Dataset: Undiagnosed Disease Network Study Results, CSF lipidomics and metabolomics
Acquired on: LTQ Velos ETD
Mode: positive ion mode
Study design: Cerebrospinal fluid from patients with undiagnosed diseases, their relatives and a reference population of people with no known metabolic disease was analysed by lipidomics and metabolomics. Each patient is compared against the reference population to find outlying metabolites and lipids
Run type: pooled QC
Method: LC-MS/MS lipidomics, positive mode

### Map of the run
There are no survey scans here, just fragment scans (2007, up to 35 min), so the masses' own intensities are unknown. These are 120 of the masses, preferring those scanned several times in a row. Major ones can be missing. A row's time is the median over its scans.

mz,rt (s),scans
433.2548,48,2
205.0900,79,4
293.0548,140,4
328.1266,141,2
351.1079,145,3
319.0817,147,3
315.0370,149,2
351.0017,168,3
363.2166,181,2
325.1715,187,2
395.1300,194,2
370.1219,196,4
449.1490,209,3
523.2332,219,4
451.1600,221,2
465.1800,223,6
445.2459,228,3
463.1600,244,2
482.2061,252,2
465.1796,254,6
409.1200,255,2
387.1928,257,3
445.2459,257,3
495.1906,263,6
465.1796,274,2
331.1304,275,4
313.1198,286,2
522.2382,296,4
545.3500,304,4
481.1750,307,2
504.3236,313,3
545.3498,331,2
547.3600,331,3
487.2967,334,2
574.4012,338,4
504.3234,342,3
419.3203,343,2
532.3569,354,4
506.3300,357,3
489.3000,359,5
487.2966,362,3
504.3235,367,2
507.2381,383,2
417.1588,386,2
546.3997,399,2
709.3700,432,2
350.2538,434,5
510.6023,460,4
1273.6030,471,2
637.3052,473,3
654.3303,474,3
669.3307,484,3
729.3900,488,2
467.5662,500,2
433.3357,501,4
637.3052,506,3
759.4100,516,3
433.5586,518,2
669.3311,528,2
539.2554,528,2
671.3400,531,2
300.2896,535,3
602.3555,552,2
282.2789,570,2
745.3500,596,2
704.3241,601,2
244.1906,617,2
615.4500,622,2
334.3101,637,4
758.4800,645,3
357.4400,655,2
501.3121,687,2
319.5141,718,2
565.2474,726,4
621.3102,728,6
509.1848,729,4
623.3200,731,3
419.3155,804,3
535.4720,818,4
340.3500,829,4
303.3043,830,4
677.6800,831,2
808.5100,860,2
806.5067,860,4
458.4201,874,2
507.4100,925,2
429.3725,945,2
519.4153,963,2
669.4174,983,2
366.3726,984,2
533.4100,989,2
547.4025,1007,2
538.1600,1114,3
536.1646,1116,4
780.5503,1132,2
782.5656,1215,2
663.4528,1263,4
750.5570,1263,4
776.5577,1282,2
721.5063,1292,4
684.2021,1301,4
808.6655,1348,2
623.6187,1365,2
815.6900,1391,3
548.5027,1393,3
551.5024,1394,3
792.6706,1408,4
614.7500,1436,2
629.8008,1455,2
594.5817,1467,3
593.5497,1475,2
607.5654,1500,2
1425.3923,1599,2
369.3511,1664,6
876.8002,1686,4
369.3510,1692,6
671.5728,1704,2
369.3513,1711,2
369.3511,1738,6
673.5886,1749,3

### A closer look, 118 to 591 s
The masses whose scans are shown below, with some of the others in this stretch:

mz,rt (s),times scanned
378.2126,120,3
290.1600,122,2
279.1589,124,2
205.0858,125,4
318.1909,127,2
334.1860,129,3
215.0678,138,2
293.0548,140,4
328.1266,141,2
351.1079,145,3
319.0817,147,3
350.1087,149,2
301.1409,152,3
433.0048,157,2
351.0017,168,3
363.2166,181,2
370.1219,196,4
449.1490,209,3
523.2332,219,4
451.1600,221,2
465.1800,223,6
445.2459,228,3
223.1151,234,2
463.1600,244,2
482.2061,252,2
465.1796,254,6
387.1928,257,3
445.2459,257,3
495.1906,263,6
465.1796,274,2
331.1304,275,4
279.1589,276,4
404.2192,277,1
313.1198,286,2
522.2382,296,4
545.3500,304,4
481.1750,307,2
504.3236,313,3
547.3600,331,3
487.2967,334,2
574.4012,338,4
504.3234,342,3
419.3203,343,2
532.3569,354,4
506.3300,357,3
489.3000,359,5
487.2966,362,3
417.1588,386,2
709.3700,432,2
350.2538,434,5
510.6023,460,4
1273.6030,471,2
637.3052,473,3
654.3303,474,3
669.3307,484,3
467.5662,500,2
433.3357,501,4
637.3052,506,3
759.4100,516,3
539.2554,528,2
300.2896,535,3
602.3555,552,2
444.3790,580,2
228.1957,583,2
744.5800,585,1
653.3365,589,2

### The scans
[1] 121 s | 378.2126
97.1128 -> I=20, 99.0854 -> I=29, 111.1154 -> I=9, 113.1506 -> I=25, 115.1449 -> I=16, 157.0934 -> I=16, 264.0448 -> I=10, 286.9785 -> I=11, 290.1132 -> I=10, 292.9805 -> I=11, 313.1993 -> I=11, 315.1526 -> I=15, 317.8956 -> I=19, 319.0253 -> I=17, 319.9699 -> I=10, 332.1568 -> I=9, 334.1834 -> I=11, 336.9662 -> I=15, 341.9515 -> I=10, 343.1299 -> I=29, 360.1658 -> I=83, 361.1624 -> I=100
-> Tentative composition C17H32NO8+. This scan alone may not settle the call. Much of the strong signal is not assigned to this ion.

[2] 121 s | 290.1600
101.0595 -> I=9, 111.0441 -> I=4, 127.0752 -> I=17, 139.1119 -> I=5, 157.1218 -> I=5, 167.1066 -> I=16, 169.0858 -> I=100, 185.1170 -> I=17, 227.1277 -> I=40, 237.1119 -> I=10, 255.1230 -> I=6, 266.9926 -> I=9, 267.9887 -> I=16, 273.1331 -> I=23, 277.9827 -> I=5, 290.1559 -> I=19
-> C13H24NO6+; most likely C13H20O6 as [M+NH4]+. No structure assigned. Confidence 0.89.
Candidates for C13H20O6 [M+NH4]+, with the chance of each: 6,8-dioxotridecanedioic acid, O=C(O)CCCCC(=O)CC(=O)CCCCC(=O)O: 0.05 | CCC1CC(=O)OC(C)CC(=O)OC(C)CC(=O)O1: 0.03 | CC(C)(CC(=O)CC(=O)CC(C)(C)C(=O)O)C(=O)O (in silico): 0.03 | not listed: 0.89
Peaks: 101.0595 C5H9O2+ loss of C8H15NO4 | 111.0441 C6H7O2+ loss of C7H17NO4 | 127.0752 C7H11O2+ loss of C6H13NO4 | 139.1119 C9H15O+ loss of C4H9NO5 | 157.1218 C9H17O2+ loss of C4H7NO4 | 167.1066 C10H15O2+ loss of C3H9NO4 | 169.0858 C9H13O3+ loss of C4H11NO3 | 185.1170 C10H17O3+ loss of C3H7NO3 | 227.1277 C12H19O4+ loss of CH5NO2 | 237.1119 C13H17O4+ loss of 2 H2O + NH3 | 255.1230 C13H19O5+ loss of H2O + NH3 | 273.1331 C13H21O6+ loss of NH3

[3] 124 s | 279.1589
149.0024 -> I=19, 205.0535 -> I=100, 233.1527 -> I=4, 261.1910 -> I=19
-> Ion formula C16H23O4+; adduct and structure open. This scan alone may not settle the call. Much of the strong signal is not assigned to this ion.

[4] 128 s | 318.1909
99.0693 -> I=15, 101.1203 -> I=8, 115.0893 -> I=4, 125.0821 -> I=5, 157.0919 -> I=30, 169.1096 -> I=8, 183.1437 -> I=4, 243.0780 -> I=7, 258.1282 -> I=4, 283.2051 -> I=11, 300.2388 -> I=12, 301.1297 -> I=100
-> Ion formula C15H28NO6+; adduct and structure open. This scan alone may not settle the call. Much of the strong signal is not assigned to this ion.

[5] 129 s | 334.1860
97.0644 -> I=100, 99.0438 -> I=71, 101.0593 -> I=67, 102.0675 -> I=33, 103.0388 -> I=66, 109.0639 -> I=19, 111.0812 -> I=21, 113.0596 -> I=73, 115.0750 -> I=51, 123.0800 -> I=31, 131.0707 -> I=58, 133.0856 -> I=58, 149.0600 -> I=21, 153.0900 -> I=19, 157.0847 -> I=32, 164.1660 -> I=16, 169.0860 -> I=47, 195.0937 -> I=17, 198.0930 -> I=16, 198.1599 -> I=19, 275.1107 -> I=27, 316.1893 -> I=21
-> C15H28NO7+; most likely C15H24O7 as [M+NH4]+. No structure assigned. This scan alone may not settle the call. Confidence 0.75.
Peaks: 97.0644 C6H9O+ | 99.0438 C5H7O2+ | 101.0593 C5H9O2+ | 103.0388 C4H7O3+ | 109.0639 C7H9O+ | 111.0812 C7H11O+ | 113.0596 C6H9O2+ | 115.0750 C6H11O2+ | 123.0800 C8H11O+ | 131.0707 C6H11O3+ | 133.0856 C6H13O3+ | 149.0600 C9H9O2+ | 153.0900 C9H13O2+ loss of C6H15NO5 | 169.0860 C9H13O3+ loss of C6H15NO4

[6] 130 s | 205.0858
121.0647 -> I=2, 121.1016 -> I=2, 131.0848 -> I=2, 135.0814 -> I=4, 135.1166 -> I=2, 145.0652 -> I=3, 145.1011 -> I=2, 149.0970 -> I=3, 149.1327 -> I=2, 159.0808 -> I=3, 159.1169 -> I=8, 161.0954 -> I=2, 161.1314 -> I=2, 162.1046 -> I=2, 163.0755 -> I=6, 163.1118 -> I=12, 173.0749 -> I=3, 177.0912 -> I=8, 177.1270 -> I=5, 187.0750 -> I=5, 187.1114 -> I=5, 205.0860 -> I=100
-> Tentative composition C12H13O3+.

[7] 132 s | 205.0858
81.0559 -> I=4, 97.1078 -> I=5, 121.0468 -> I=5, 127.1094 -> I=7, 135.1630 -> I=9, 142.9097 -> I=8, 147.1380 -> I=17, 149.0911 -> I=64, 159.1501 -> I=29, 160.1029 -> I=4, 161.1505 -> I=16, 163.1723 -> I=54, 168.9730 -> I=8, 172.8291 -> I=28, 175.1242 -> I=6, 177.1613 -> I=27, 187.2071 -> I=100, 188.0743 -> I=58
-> Tentative composition C12H13O3+. This scan alone may not settle the call. Much of the strong signal is not assigned to this ion.

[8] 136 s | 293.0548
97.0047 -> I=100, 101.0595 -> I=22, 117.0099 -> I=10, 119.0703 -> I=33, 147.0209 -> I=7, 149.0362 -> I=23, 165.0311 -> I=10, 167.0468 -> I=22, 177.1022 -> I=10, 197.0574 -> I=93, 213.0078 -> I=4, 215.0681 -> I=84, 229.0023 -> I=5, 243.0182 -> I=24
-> Low-mass fragments fit 119.0703 C5H11O3+, 101.0595 C5H9O2+. Tentative formulas, best first: C7H19O8P2+, score 0.37; C12H15NaO5P+, score 0.10.

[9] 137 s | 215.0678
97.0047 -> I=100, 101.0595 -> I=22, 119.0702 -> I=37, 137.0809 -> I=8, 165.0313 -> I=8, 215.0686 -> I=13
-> Tentative composition C6H16O6P+. Confidence 0.68. Class: Organic phosphonic acids and derivatives.
Peaks: 97.0047 CH6O3P+ loss of C5H10O3 | 101.0595 C5H9O2+ | 119.0702 C5H11O3+ loss of CH5O3P | 165.0313 C5H10O4P+ | 215.0686 precursor

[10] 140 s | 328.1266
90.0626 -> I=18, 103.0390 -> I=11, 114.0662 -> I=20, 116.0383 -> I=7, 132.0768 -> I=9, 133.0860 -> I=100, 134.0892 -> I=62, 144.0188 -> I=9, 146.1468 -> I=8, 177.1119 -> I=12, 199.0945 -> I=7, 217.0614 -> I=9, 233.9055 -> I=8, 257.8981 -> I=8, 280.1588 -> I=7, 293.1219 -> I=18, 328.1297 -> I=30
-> Low-mass fragments fit 133.0860 C6H13O3+, 114.0662 C4H8N3O+, 103.0390 C4H7O3+. Often a marker: 133.0860 (polyethylene glycol unit); isomers are possible.

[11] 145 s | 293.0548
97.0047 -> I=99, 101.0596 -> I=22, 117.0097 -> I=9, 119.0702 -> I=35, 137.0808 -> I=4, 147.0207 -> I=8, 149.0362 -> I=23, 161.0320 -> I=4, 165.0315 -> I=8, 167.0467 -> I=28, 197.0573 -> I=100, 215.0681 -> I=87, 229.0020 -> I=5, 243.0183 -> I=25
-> Low-mass fragments fit 119.0702 C5H11O3+, 101.0596 C5H9O2+. Tentative formulas, best first: C7H19O8P2+, score 0.41; C12H15NaO5P+, score 0.13.

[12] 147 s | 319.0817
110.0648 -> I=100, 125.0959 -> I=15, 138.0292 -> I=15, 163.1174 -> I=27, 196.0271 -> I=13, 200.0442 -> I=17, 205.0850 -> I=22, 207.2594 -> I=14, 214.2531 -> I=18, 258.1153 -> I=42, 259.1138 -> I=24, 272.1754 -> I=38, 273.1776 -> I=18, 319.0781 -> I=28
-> Low-mass fragments fit 138.0292 C5H4N3O2+.

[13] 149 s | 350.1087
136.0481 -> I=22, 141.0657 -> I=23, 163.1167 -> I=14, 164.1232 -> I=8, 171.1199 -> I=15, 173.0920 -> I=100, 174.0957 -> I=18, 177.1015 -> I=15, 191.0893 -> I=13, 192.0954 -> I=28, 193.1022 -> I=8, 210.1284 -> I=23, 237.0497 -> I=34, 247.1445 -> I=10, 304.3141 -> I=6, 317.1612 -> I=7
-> Low-mass fragments fit 173.0920 C7H13N2O3+, 141.0657 C6H9N2O2+.

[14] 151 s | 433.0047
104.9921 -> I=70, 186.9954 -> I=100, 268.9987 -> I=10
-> Probably not a sample metabolite as such: salt cluster ion, C10H15O10Na6+. Confidence 0.87.

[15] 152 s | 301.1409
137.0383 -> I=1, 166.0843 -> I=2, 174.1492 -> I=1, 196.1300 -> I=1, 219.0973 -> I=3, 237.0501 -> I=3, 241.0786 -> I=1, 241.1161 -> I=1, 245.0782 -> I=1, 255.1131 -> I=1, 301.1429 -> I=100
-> Neutral losses: C4H8 to 245.0782. Low-mass fragments fit 174.1492 C9H20NO2+.

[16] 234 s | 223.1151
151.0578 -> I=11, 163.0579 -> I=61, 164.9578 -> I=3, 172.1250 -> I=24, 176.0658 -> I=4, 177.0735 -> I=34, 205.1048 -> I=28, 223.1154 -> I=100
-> Ion formula C13H19OS+; adduct and structure open. Confidence 1.00. Class: Thiophenols.
Peaks: 151.0578 C9H11S+ loss of C4H8O | 163.0579 C10H11S+ loss of C3H8O | 172.1250 C13H16+• | 177.0735 C11H13S+ loss of C2H6O | 205.1048 C13H17S+ loss of H2O | 223.1154 precursor

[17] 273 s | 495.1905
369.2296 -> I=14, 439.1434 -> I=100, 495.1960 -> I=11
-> Tentative formulas, best first: C22H31N4O7S+, score 0.14.

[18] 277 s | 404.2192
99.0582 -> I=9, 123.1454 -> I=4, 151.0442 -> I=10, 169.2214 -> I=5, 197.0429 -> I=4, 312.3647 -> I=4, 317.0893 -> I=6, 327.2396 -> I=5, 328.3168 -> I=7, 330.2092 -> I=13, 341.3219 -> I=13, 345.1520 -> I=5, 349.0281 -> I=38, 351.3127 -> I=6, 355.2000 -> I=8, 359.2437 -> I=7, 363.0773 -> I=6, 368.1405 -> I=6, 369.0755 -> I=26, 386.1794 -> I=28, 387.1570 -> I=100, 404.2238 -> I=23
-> Tentative composition C22H26N7O+. This scan alone may not settle the call. Much of the strong signal is not assigned to this ion.

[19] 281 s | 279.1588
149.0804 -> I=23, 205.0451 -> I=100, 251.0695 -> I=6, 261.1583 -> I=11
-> Tentative composition C16H23O4+. Much of the strong signal is not assigned to this ion.

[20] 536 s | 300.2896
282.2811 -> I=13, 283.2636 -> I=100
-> Ion formula C18H38NO2+; adduct and structure open. Confidence 1.00.
Peaks: 283.2636 C18H35O2+ loss of NH3

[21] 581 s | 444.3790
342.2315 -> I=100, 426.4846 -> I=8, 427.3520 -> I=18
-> Tentative composition C24H50N3O4+. This scan alone may not settle the call. Much of the strong signal is not assigned to this ion.

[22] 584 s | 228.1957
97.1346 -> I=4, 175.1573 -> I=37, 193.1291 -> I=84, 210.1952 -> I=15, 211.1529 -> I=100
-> Tentative composition C13H26NO2+. This scan alone may not settle the call. Much of the strong signal is not assigned to this ion.

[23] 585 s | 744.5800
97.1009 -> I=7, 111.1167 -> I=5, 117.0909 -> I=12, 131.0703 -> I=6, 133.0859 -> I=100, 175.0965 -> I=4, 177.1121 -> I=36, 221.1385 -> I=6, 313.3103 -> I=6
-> [M+NH4]+ of C38H78O12; a weak lead is CCCCCCCCCCCCCCCCOCCOCCOCCOCCOCCOCCOCCOCCOCCOCCOCCO or something close to it. Confidence 0.62. Class: Organooxygen compounds.
Peaks: 97.1009 C7H13+ | 111.1167 C8H15+ | 117.0909 C6H13O2+ | 131.0703 C6H11O3+ | 133.0859 C6H13O3+ | 175.0965 C8H15O4+ | 177.1121 C8H17O4+ | 221.1385 C10H21O5+ | 313.3103 C20H41O2+

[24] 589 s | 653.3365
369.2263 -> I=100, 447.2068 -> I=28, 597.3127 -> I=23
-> Tentative formulas, best first: C30H53O15+, score 0.82. If right, neutral C30H52O15, [M+H]+. If C30H53O15+: fragments: 597.3127 C27H49O14+, 447.2068 C17H35O13+, 369.2263 C20H33O6+.

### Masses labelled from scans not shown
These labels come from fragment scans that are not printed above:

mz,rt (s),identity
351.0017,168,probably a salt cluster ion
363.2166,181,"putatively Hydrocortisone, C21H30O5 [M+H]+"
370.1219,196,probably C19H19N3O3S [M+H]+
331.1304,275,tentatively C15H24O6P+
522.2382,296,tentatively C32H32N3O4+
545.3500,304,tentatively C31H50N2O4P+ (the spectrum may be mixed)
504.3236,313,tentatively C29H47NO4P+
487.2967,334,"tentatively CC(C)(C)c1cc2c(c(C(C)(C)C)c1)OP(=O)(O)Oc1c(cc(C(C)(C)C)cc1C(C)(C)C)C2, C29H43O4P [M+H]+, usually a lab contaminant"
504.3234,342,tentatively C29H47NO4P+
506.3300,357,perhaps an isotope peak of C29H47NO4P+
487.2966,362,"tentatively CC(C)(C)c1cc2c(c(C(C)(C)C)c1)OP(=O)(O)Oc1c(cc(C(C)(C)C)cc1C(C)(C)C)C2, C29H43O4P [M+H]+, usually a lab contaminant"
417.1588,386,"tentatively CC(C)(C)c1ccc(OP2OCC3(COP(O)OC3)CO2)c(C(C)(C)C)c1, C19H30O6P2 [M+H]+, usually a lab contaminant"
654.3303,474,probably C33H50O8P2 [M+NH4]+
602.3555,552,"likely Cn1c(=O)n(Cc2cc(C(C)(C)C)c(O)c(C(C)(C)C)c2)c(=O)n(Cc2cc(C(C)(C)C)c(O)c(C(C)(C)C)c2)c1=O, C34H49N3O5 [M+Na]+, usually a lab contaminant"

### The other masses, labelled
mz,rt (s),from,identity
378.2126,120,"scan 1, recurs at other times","tentatively C17H32NO8+ (the spectrum may be mixed) (perhaps background, or a peak's tail)"
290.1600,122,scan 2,probably C13H20O6 [M+NH4]+
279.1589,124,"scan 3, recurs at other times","probably C16H23O4+ (the spectrum may be mixed) (perhaps background, or a peak's tail)"
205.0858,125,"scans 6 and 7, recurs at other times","tentatively C12H13O3+ (perhaps background, or a peak's tail)"
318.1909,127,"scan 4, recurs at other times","probably C15H28NO6+ (the spectrum may be mixed) (perhaps background, or a peak's tail)"
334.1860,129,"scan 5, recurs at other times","probably C15H24O7 [M+NH4]+ (perhaps background, or a peak's tail)"
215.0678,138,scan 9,tentatively C6H16O6P+
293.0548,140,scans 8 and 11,no label
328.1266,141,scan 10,no label
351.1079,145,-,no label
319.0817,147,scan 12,no label
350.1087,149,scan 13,no label
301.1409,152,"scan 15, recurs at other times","no label (perhaps background, or a peak's tail)"
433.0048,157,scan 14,probably a salt cluster ion
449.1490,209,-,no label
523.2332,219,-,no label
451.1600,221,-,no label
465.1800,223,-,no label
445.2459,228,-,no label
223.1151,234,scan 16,C13H19OS+
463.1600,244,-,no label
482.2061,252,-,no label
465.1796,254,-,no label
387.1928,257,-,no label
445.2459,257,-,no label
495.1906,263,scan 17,no label
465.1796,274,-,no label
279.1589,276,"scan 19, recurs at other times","tentatively C16H23O4+ (the spectrum may be mixed) (perhaps background, or a peak's tail)"
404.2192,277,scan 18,tentatively C22H26N7O+ (the spectrum may be mixed)
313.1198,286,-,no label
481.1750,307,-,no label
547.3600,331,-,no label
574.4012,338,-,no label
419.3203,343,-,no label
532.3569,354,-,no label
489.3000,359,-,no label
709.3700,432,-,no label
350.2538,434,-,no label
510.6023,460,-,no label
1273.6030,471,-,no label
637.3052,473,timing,probably [M+H]+ of the molecule that gives 654.3303 (C33H50O8P2)
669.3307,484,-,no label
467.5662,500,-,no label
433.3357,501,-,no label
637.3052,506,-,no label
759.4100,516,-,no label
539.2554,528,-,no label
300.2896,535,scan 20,C18H38NO2+
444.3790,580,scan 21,tentatively C24H50N3O4+ (the spectrum may be mixed)
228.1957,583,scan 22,tentatively C13H26NO2+ (the spectrum may be mixed)
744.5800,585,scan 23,"tentatively CCCCCCCCCCCCCCCCOCCOCCOCCOCCOCCOCCOCCOCCOCCOCCOCCO or an isomer, C38H78O12 [M+NH4]+, usually a lab contaminant"
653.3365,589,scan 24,no label

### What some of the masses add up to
- At 474 s, 2 masses probably come from one molecule, C33H50O8P2: 654.3303 [M+NH4]+ and 637.3052 [M+H]+.